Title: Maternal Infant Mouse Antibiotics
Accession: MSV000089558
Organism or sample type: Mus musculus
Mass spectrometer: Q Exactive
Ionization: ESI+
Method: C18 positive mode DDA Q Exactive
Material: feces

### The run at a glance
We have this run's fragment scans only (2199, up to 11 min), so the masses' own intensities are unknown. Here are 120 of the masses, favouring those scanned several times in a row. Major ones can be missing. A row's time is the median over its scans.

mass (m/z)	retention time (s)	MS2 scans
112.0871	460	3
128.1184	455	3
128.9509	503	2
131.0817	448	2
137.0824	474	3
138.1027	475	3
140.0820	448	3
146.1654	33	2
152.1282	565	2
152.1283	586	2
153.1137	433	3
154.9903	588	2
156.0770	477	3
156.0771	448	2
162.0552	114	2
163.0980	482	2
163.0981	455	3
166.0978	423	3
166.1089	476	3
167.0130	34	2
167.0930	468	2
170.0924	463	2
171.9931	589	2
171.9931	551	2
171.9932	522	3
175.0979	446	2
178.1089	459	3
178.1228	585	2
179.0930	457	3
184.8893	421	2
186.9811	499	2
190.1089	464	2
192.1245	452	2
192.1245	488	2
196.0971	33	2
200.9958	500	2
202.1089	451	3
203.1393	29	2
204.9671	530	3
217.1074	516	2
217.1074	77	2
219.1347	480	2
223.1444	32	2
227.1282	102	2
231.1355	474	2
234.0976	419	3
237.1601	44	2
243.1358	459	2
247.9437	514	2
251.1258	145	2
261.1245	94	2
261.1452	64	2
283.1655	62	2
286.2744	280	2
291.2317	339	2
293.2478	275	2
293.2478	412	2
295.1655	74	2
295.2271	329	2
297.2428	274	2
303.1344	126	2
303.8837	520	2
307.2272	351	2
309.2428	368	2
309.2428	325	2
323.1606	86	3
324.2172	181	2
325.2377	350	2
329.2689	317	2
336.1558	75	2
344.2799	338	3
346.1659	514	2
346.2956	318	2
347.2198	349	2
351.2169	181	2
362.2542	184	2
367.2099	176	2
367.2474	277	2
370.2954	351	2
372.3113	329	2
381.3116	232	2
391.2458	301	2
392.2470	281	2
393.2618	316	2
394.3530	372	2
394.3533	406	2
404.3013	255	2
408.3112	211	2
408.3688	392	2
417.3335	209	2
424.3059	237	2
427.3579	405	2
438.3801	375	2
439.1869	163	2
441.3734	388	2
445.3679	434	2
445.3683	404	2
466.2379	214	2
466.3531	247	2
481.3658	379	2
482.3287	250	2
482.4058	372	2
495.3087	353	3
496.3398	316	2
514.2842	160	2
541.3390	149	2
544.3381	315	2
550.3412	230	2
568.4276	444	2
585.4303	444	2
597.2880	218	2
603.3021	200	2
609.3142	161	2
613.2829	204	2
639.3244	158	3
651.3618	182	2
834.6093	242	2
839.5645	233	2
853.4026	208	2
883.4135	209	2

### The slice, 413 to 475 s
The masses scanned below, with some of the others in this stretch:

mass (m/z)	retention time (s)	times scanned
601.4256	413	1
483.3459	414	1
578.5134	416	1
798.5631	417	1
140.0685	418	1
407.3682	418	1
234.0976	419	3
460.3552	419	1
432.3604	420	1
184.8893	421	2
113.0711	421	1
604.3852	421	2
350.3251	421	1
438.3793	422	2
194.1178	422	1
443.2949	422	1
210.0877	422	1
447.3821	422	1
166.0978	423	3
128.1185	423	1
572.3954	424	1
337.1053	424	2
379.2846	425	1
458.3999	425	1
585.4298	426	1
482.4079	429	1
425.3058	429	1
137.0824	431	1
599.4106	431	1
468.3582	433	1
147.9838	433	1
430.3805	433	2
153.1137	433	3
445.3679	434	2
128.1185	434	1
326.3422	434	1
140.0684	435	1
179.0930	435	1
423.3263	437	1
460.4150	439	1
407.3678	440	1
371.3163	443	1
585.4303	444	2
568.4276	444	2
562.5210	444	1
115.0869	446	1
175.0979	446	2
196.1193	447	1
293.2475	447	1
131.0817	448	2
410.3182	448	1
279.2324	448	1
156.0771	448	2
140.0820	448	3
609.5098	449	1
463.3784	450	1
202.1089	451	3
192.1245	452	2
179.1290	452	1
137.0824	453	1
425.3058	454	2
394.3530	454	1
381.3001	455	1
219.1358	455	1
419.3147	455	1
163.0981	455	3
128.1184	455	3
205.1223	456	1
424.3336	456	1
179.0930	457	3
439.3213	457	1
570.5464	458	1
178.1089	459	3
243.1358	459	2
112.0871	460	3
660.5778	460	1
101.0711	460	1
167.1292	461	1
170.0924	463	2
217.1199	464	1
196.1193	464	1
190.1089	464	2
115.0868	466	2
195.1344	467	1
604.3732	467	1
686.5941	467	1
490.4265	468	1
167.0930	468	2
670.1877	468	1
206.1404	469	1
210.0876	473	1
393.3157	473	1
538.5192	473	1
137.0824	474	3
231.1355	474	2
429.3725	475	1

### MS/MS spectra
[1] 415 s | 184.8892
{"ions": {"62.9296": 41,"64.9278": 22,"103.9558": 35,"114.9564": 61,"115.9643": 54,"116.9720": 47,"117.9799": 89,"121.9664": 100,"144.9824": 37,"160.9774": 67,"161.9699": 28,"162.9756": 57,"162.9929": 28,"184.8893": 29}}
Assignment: Likely inorganic or metal-containing ion. (p = 0.80)

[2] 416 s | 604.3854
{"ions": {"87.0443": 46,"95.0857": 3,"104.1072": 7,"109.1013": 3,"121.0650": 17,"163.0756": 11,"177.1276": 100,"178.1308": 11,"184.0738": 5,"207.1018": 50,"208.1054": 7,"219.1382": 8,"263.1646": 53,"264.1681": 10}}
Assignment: [M+NH4]+ of C34H50O8, probably Cc1cc(CCC(=O)OCCOCCOCCOC(=O)CCc2cc(C)c(O)c(C(C)(C)C)c2)cc(C(C)(C)C)c1O. (p = 0.84).
Possible structures for C34H50O8 [M+NH4]+ (probability):
Cc1cc(CCC(=O)OCCOCCOCCOC(=O)CCc2cc(C)c(O)c(C(C)(C)C)c2)cc(C(C)(C)C)c1O: 84%
none of these: 16%

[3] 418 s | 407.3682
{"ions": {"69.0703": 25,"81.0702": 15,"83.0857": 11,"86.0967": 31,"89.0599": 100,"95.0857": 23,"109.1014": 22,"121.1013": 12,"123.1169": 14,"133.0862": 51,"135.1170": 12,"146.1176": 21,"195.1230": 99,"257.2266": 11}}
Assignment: Fragments with one fitting formula: 133.0862 C6H13O3+, 95.0857 C7H11+, 89.0599 C4H9O2+, 86.0967 C5H12N+, 69.0703 C5H9+. Possible markers: 133.0862 (polyethylene glycol unit), 89.0599 (polyethylene glycol unit), 86.0967 (leucine or isoleucine immonium).

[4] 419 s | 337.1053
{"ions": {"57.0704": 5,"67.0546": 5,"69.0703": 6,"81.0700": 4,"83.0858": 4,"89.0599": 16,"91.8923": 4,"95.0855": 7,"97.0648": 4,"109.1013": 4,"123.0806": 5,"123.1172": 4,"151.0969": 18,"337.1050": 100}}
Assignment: Composition C18H18NaO5+; not identified further. This ion alone may not settle the call. (p = 0.93)

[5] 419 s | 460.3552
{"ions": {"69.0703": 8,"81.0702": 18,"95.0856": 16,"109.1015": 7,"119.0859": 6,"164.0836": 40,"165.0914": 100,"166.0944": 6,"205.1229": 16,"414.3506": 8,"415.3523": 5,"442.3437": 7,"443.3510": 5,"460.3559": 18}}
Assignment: Tentative formulas, best first: C25H51NO4P+, score 0.83; C27H46N3O3+, score 0.14. Top candidate: [M+H]+ of C25H50NO4P. Fragments with one fitting formula: 165.0914 C10H13O2+, 109.1015 C8H13+, 95.0856 C7H11+, 81.0702 C6H9+, 69.0703 C5H9+.

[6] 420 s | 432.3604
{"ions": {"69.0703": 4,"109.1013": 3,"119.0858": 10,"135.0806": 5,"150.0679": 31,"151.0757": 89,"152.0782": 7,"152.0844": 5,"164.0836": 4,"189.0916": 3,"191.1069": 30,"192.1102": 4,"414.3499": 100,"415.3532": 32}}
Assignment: Precursor loses H2O to 414.3499. Fragments with one fitting formula: 151.0757 C9H11O2+, 119.0858 C9H11+.

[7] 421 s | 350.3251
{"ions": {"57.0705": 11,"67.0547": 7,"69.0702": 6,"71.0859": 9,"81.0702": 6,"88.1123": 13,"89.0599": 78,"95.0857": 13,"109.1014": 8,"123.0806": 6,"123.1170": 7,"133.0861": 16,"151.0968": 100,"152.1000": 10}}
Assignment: Ion C19H44NO4+, likely [M+NH4]+ of C19H40O4; structure open. (p = 0.90). Class: Organooxygen compounds.
Possible structures for C19H40O4 [M+NH4]+ (probability):
2-[2-(2-tridecoxyethoxy)ethoxy]ethanol, CCCCCCCCCCCCCOCCOCCOCCO: 50%
2-[2-(2-tridecan-2-yloxyethoxy)ethoxy]ethanol, CCCCCCCCCCCC(C)OCCOCCOCCO: 9%
none of these: 41%

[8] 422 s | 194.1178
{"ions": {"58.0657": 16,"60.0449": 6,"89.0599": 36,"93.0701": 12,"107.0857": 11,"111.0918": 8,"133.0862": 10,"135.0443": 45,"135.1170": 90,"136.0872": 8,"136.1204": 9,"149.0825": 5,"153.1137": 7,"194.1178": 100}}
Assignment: Ion formula probably C11H16NO2+. A better scan would help confirm this. (p = 0.78).
Possible structures (probability):
(3-carboxyphenyl)methyl-trimethylazanium, C[N+](C)(C)Cc1cccc(C(=O)O)c1 as [M]+: 24%
(4-carboxyphenyl)methyl-trimethylazanium, C[N+](C)(C)Cc1ccc(C(=O)O)cc1 as [M]+: 13%
1,3-Benzodioxolylbutanamine, CCC(N)Cc1ccc2c(c1)OCO2 as [M+H]+: 5%
none of these: 58%

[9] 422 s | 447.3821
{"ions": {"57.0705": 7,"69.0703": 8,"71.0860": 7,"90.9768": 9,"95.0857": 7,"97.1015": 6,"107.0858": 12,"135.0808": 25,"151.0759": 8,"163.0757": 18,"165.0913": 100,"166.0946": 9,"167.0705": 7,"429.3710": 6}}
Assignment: Ion C29H51O3+, likely [M+H]+ of C29H50O3; structure open. (p = 0.83). Class: Prenol lipids.
Possible structures for C29H50O3 [M+H]+ (probability):
Tocopherylquinone, CC1=C(C)C(=O)C(CCC(C)(O)CCCC(C)CCCC(C)CCCC(C)C)=C(C)C1=O: 50%
CC1=C(C)C(=O)C2(CCC(C)CCCC(C)CCCC(C)CCCC(C)C)OC2(C)C1=O: 6%
CC1=C(C)C2=C(CCC(C)(CCCC(C)CCCC(C)CCCC(C)C)O2)C(C)(O)C1=O: 6%
Cc1c(O)c(C)c2c(c1CO)OC(C)(CCCC(C)CCCC(C)CCCC(C)C)CC2: 5%
CC1=C(C)C(C)(O)C(=O)C2=C1OC(C)(CCCC(C)CCCC(C)CCCC(C)C)CC2: 4%
none of these: 29%

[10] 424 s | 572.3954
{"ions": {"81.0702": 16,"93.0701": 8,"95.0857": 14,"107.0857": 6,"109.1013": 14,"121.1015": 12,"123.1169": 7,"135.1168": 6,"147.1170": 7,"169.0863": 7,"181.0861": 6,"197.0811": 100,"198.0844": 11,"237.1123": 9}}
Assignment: Ion formula probably C34H54NO6+. (p = 0.85)

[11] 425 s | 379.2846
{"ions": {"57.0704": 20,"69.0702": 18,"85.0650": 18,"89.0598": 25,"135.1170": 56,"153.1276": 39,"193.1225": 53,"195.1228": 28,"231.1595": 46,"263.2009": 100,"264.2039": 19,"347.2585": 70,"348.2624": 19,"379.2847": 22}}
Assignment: Ion C23H39O4+, likely [M+H]+ of C23H38O4; structure open. (p = 0.95)

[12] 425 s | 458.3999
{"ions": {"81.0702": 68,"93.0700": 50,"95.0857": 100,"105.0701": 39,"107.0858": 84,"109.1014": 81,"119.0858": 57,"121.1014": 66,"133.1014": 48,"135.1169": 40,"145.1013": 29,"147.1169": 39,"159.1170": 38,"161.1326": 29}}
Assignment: Ion C30H52NO2+, likely [M+NH4]+ of C30H48O2; structure open. (p = 0.92)

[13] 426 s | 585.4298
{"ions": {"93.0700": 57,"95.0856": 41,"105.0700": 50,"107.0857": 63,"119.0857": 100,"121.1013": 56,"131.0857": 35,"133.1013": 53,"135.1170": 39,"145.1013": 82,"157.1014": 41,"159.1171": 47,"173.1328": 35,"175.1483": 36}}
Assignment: Level 2: Antheraxanthin | C40H56O3 | [M+H]+ | CC(C=CC=C(C)C=CC1=C(C)CC(O)CC1(C)C)=CC=CC=C(C)C=CC=C(C)C=CC12OC1(C)CC(O)CC2(C)C

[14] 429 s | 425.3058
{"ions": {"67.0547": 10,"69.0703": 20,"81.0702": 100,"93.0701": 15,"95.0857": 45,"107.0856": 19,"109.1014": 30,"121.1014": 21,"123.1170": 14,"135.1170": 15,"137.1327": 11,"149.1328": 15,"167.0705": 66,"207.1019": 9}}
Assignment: Composition C28H41O3+; not identified further. (p = 1.00) Class: Prenol lipids.

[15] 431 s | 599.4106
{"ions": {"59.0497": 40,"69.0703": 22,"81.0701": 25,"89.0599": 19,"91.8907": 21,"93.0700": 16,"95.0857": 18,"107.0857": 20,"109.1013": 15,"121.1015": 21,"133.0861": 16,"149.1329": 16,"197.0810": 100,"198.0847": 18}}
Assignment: Ion formula probably C40H55O4+. A better scan would help confirm this. (p = 0.78)

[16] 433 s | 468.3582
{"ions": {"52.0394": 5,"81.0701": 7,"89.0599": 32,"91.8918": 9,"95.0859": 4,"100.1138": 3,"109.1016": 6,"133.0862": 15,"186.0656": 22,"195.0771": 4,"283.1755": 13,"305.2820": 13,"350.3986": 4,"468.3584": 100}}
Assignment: Fragments with one fitting formula: 133.0862 C6H13O3+, 109.1016 C8H13+, 95.0859 C7H11+, 89.0599 C4H9O2+, 81.0701 C6H9+. Possible markers: 133.0862 (polyethylene glycol unit), 89.0599 (polyethylene glycol unit).

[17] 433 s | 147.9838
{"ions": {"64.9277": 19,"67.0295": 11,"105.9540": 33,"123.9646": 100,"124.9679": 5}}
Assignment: Likely inorganic or metal-containing ion. (p = 0.80)

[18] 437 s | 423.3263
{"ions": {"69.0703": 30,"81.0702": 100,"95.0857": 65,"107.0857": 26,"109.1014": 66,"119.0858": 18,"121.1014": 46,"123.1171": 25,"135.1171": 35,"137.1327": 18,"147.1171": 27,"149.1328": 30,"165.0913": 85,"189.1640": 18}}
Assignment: Composition C29H43O2+; not identified further. (p = 1.00) Class: Prenol lipids.

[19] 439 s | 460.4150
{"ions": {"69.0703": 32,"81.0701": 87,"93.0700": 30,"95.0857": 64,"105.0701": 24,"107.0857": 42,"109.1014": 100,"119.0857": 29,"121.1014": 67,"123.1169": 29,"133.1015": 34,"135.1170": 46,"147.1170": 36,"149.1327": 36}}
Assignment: Ion C30H54NO2+, likely [M+NH4]+ of C30H50O2; structure open. (p = 0.95).
Possible structures for C30H50O2 [M+NH4]+ (probability):
diepoxysqualene, CC(=CCCC=C(C)CCC=C(C)CCC1OC1(C)C)CCC=C(C)CCC1OC1(C)C: 20%
CC(=CCCC=C(C)CCC1OC1(C)C)CCC=C(C)CCC=C(C)CCC1OC1(C)C: 3%
none of these: 77%

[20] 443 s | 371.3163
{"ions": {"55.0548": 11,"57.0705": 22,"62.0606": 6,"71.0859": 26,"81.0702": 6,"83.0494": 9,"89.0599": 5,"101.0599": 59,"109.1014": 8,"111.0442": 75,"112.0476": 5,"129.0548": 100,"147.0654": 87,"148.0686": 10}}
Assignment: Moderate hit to Di(2-ethylhexyl) adipate, CCCCC(CC)COC(=O)CCCCC(=O)OCC(CC)CCCC; C22H42O4 as [M+H]+. The formula is firmer than the structure.

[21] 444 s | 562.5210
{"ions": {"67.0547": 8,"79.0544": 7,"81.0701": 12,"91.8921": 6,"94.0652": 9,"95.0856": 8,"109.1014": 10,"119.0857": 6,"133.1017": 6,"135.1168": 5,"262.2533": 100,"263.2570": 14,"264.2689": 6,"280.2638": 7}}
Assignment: A weak lead: Cer 36:3;O2, C36H67NO3, [M+H]+. (p = 0.58)

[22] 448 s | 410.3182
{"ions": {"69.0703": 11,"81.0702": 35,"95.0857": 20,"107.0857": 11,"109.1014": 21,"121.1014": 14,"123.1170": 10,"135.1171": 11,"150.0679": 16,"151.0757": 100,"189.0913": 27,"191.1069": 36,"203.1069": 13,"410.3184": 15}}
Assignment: The ion is best explained as C28H42O2+.

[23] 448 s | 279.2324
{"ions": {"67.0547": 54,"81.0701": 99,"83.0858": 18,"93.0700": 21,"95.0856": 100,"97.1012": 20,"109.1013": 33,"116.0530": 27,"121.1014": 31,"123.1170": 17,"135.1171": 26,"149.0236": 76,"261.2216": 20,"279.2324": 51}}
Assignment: A weak lead: FA 18:2;O, C18H32O3, [M+H-H2O]+. (p = 0.53)

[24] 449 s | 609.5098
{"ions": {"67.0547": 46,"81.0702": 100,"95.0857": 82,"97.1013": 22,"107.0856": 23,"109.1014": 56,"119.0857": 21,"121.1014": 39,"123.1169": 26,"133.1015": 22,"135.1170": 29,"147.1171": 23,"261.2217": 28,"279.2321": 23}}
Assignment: Composition C37H69O6+; not identified further. This ion alone may not settle the call. (p = 0.92)

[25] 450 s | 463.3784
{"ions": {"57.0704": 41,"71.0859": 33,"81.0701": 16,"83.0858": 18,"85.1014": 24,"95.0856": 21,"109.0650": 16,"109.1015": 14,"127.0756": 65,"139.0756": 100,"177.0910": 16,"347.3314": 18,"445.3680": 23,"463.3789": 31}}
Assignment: Composition C29H51O4+; not identified further. (p = 0.92)

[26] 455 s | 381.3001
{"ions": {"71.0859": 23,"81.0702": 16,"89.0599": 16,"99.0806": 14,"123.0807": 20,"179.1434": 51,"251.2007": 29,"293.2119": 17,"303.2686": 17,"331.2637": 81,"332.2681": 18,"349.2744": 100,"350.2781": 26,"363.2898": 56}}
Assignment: Composition C23H41O4+; not identified further. (p = 0.99)

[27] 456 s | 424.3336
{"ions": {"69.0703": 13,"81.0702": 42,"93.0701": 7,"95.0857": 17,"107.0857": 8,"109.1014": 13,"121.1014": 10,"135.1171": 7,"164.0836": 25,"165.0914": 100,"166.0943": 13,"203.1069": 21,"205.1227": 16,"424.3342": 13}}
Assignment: Precursor ion composition C29H44O2+; no structure assigned.

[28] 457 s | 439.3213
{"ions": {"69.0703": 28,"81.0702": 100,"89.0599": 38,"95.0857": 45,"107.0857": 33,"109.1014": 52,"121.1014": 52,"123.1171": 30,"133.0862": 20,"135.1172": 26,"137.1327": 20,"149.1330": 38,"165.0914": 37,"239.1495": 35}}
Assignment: Composition C29H43O3+; not identified further. (p = 1.00).
Possible structures (probability):
CC(C)=CCCC(C)=CCCC(C)=CCCC(C)(O)CCC12OC1(C)C(=O)C(C)=C(C)C2=O as [M+H-H2O]+: 18%
CC(C)=CCCC(C)=CCCC(C)=CCCC(C)(O)CCC1=C(C)C(=O)C2(C)OC2(C)C1=O as [M+H-H2O]+: 7%
CC(C)=CCCC(C)=CCCC(C)=CCCC1(C)CCc2c(C=O)c(O)c(C)c(C)c2O1 as [M+H]+: 7%
none of these: 68%

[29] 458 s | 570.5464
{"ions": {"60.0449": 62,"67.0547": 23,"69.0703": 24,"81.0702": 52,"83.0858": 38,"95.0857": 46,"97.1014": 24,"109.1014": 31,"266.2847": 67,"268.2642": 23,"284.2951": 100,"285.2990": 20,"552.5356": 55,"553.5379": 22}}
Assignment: Ion C35H72NO4+, likely [M+H]+ of C35H71NO4; structure open. (p = 0.99)

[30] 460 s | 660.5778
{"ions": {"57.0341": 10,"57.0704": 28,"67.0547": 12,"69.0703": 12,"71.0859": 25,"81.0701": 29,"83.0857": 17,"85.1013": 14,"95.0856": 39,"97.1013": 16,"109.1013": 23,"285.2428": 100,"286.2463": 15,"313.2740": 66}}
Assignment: Ion C38H78NO7+, likely [M+NH4]+ of C38H74O7; structure open. (p = 0.95)

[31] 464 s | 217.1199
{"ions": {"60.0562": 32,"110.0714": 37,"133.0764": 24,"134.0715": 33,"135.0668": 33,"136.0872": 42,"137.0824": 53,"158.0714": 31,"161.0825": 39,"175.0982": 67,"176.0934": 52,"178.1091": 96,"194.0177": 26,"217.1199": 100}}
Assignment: Composition C10H13N6+; not identified further. (p = 0.97)

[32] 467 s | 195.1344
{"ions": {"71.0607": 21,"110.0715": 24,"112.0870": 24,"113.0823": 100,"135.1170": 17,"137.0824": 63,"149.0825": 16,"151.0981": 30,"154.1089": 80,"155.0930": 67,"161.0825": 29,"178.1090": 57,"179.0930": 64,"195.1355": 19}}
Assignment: Precursor loses NH3 to 178.1090. Fragments with one fitting formula: 154.1089 C6H12N5+, 151.0981 C7H11N4+, 137.0824 C6H9N4+, 113.0823 C4H9N4+, 112.0870 C5H10N3+.

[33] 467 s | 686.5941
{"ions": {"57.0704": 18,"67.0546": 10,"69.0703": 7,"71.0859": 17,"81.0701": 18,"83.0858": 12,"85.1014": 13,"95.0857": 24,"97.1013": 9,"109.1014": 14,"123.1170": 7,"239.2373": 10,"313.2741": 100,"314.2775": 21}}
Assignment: Ion formula probably C40H80NO7+. (p = 0.85)

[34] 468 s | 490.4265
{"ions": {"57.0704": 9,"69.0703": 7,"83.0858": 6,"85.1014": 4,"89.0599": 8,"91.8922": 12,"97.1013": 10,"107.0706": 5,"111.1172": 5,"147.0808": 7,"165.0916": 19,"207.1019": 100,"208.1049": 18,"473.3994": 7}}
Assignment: [M+NH4]+ of C31H52O3. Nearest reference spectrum alpha-TOCHOPHERYL ACETATE, Cc1c2c(c(C)c(C)c1OC(C)=O)OC(C)(CCCC(C)CCCC(C)CCCC(C)C)CC2; the fit is partial, so an isomer is as likely. The spectrum does not place double bonds or branches.

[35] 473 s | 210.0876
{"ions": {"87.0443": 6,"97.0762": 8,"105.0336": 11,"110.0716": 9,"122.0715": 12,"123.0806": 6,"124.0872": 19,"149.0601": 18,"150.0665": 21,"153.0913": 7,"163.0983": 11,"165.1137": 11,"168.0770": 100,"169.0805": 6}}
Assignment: Ion formula probably C9H12N3O3+. (p = 0.85)

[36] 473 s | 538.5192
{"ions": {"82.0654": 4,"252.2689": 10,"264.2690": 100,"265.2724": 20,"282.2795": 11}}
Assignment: The fragments point to ceramide: Cer 18:1;O2/16:0, C34H67NO3, [M+H]+.

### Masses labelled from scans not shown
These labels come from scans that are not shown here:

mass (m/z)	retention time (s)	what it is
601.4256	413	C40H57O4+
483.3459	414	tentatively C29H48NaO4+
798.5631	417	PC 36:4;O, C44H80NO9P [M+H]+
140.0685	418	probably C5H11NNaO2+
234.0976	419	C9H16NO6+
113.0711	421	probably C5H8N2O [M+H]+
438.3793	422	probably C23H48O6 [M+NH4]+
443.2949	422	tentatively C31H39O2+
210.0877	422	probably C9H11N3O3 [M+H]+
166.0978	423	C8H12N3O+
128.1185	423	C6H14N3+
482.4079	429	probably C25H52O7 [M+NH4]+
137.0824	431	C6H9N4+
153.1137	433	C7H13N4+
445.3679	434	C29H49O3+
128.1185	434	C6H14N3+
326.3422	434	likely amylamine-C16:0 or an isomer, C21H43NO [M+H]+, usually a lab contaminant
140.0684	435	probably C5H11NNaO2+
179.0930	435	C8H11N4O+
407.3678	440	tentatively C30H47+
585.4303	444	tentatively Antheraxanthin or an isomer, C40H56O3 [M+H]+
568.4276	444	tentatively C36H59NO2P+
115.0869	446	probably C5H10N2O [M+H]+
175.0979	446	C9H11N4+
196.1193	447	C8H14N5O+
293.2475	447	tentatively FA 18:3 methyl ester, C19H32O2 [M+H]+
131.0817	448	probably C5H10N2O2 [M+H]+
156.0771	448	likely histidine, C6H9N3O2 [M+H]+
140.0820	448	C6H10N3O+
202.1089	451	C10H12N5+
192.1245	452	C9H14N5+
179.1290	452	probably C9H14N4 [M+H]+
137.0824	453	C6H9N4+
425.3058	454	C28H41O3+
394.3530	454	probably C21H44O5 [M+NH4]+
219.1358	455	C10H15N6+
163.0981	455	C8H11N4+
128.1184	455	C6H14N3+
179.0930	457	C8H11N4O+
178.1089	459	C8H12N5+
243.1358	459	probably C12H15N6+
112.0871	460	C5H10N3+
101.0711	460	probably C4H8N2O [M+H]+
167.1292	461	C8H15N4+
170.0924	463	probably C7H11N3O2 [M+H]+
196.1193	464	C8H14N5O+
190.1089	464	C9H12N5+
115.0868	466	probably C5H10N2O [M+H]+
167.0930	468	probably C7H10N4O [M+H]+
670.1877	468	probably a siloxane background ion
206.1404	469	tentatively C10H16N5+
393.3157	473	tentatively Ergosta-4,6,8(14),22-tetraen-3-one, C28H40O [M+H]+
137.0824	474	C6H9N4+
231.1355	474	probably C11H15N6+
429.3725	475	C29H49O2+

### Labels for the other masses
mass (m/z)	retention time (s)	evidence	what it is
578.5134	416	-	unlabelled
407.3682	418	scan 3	unlabelled
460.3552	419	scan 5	unlabelled
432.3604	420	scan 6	unlabelled
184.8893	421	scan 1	probably an inorganic or metal-containing ion
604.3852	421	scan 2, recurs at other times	likely Cc1cc(CCC(=O)OCCOCCOCCOC(=O)CCc2cc(C)c(O)c(C(C)(C)C)c2)cc(C(C)(C)C)c1O, C34H50O8 [M+NH4]+, usually a lab contaminant (perhaps background, or a peak's tail)
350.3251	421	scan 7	probably C19H40O4 [M+NH4]+
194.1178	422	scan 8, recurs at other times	tentatively C11H16NO2+ (perhaps background, or a peak's tail)
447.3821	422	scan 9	probably C29H50O3 [M+H]+
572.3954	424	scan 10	tentatively C34H54NO6+
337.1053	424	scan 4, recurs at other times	probably C18H18NaO5+ (perhaps background, or a peak's tail)
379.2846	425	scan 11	probably C23H38O4 [M+H]+
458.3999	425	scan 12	probably C30H48O2 [M+NH4]+
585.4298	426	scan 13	putatively Antheraxanthin, C40H56O3 [M+H]+
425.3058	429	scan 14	C28H41O3+
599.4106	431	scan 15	tentatively C40H55O4+
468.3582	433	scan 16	unlabelled
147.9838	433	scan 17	probably an inorganic or metal-containing ion
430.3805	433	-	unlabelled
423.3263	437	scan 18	C29H43O2+
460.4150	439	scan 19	probably C30H50O2 [M+NH4]+
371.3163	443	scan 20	tentatively Di(2-ethylhexyl) adipate or an isomer, C22H42O4 [M+H]+, usually a lab contaminant
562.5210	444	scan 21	tentatively Cer 36:3;O2, C36H67NO3 [M+H]+
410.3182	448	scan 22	C28H42O2+
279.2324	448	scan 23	tentatively FA 18:2;O, C18H32O3 [M+H-H2O]+
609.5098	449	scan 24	probably C37H69O6+
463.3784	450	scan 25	C29H51O4+
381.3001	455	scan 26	C23H41O4+
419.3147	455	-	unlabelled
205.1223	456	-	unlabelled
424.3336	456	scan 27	C29H44O2+
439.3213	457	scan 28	C29H43O3+
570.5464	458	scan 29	probably C35H71NO4 [M+H]+
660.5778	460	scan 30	probably C38H74O7 [M+NH4]+
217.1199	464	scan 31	C10H13N6+
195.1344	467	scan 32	unlabelled
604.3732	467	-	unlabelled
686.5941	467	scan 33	tentatively C40H80NO7+
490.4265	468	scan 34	tentatively alpha-TOCHOPHERYL ACETATE or an isomer, C31H52O3 [M+NH4]+
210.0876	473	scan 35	tentatively C9H12N3O3+
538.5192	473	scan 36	Cer 18:1;O2/16:0, C34H67NO3 [M+H]+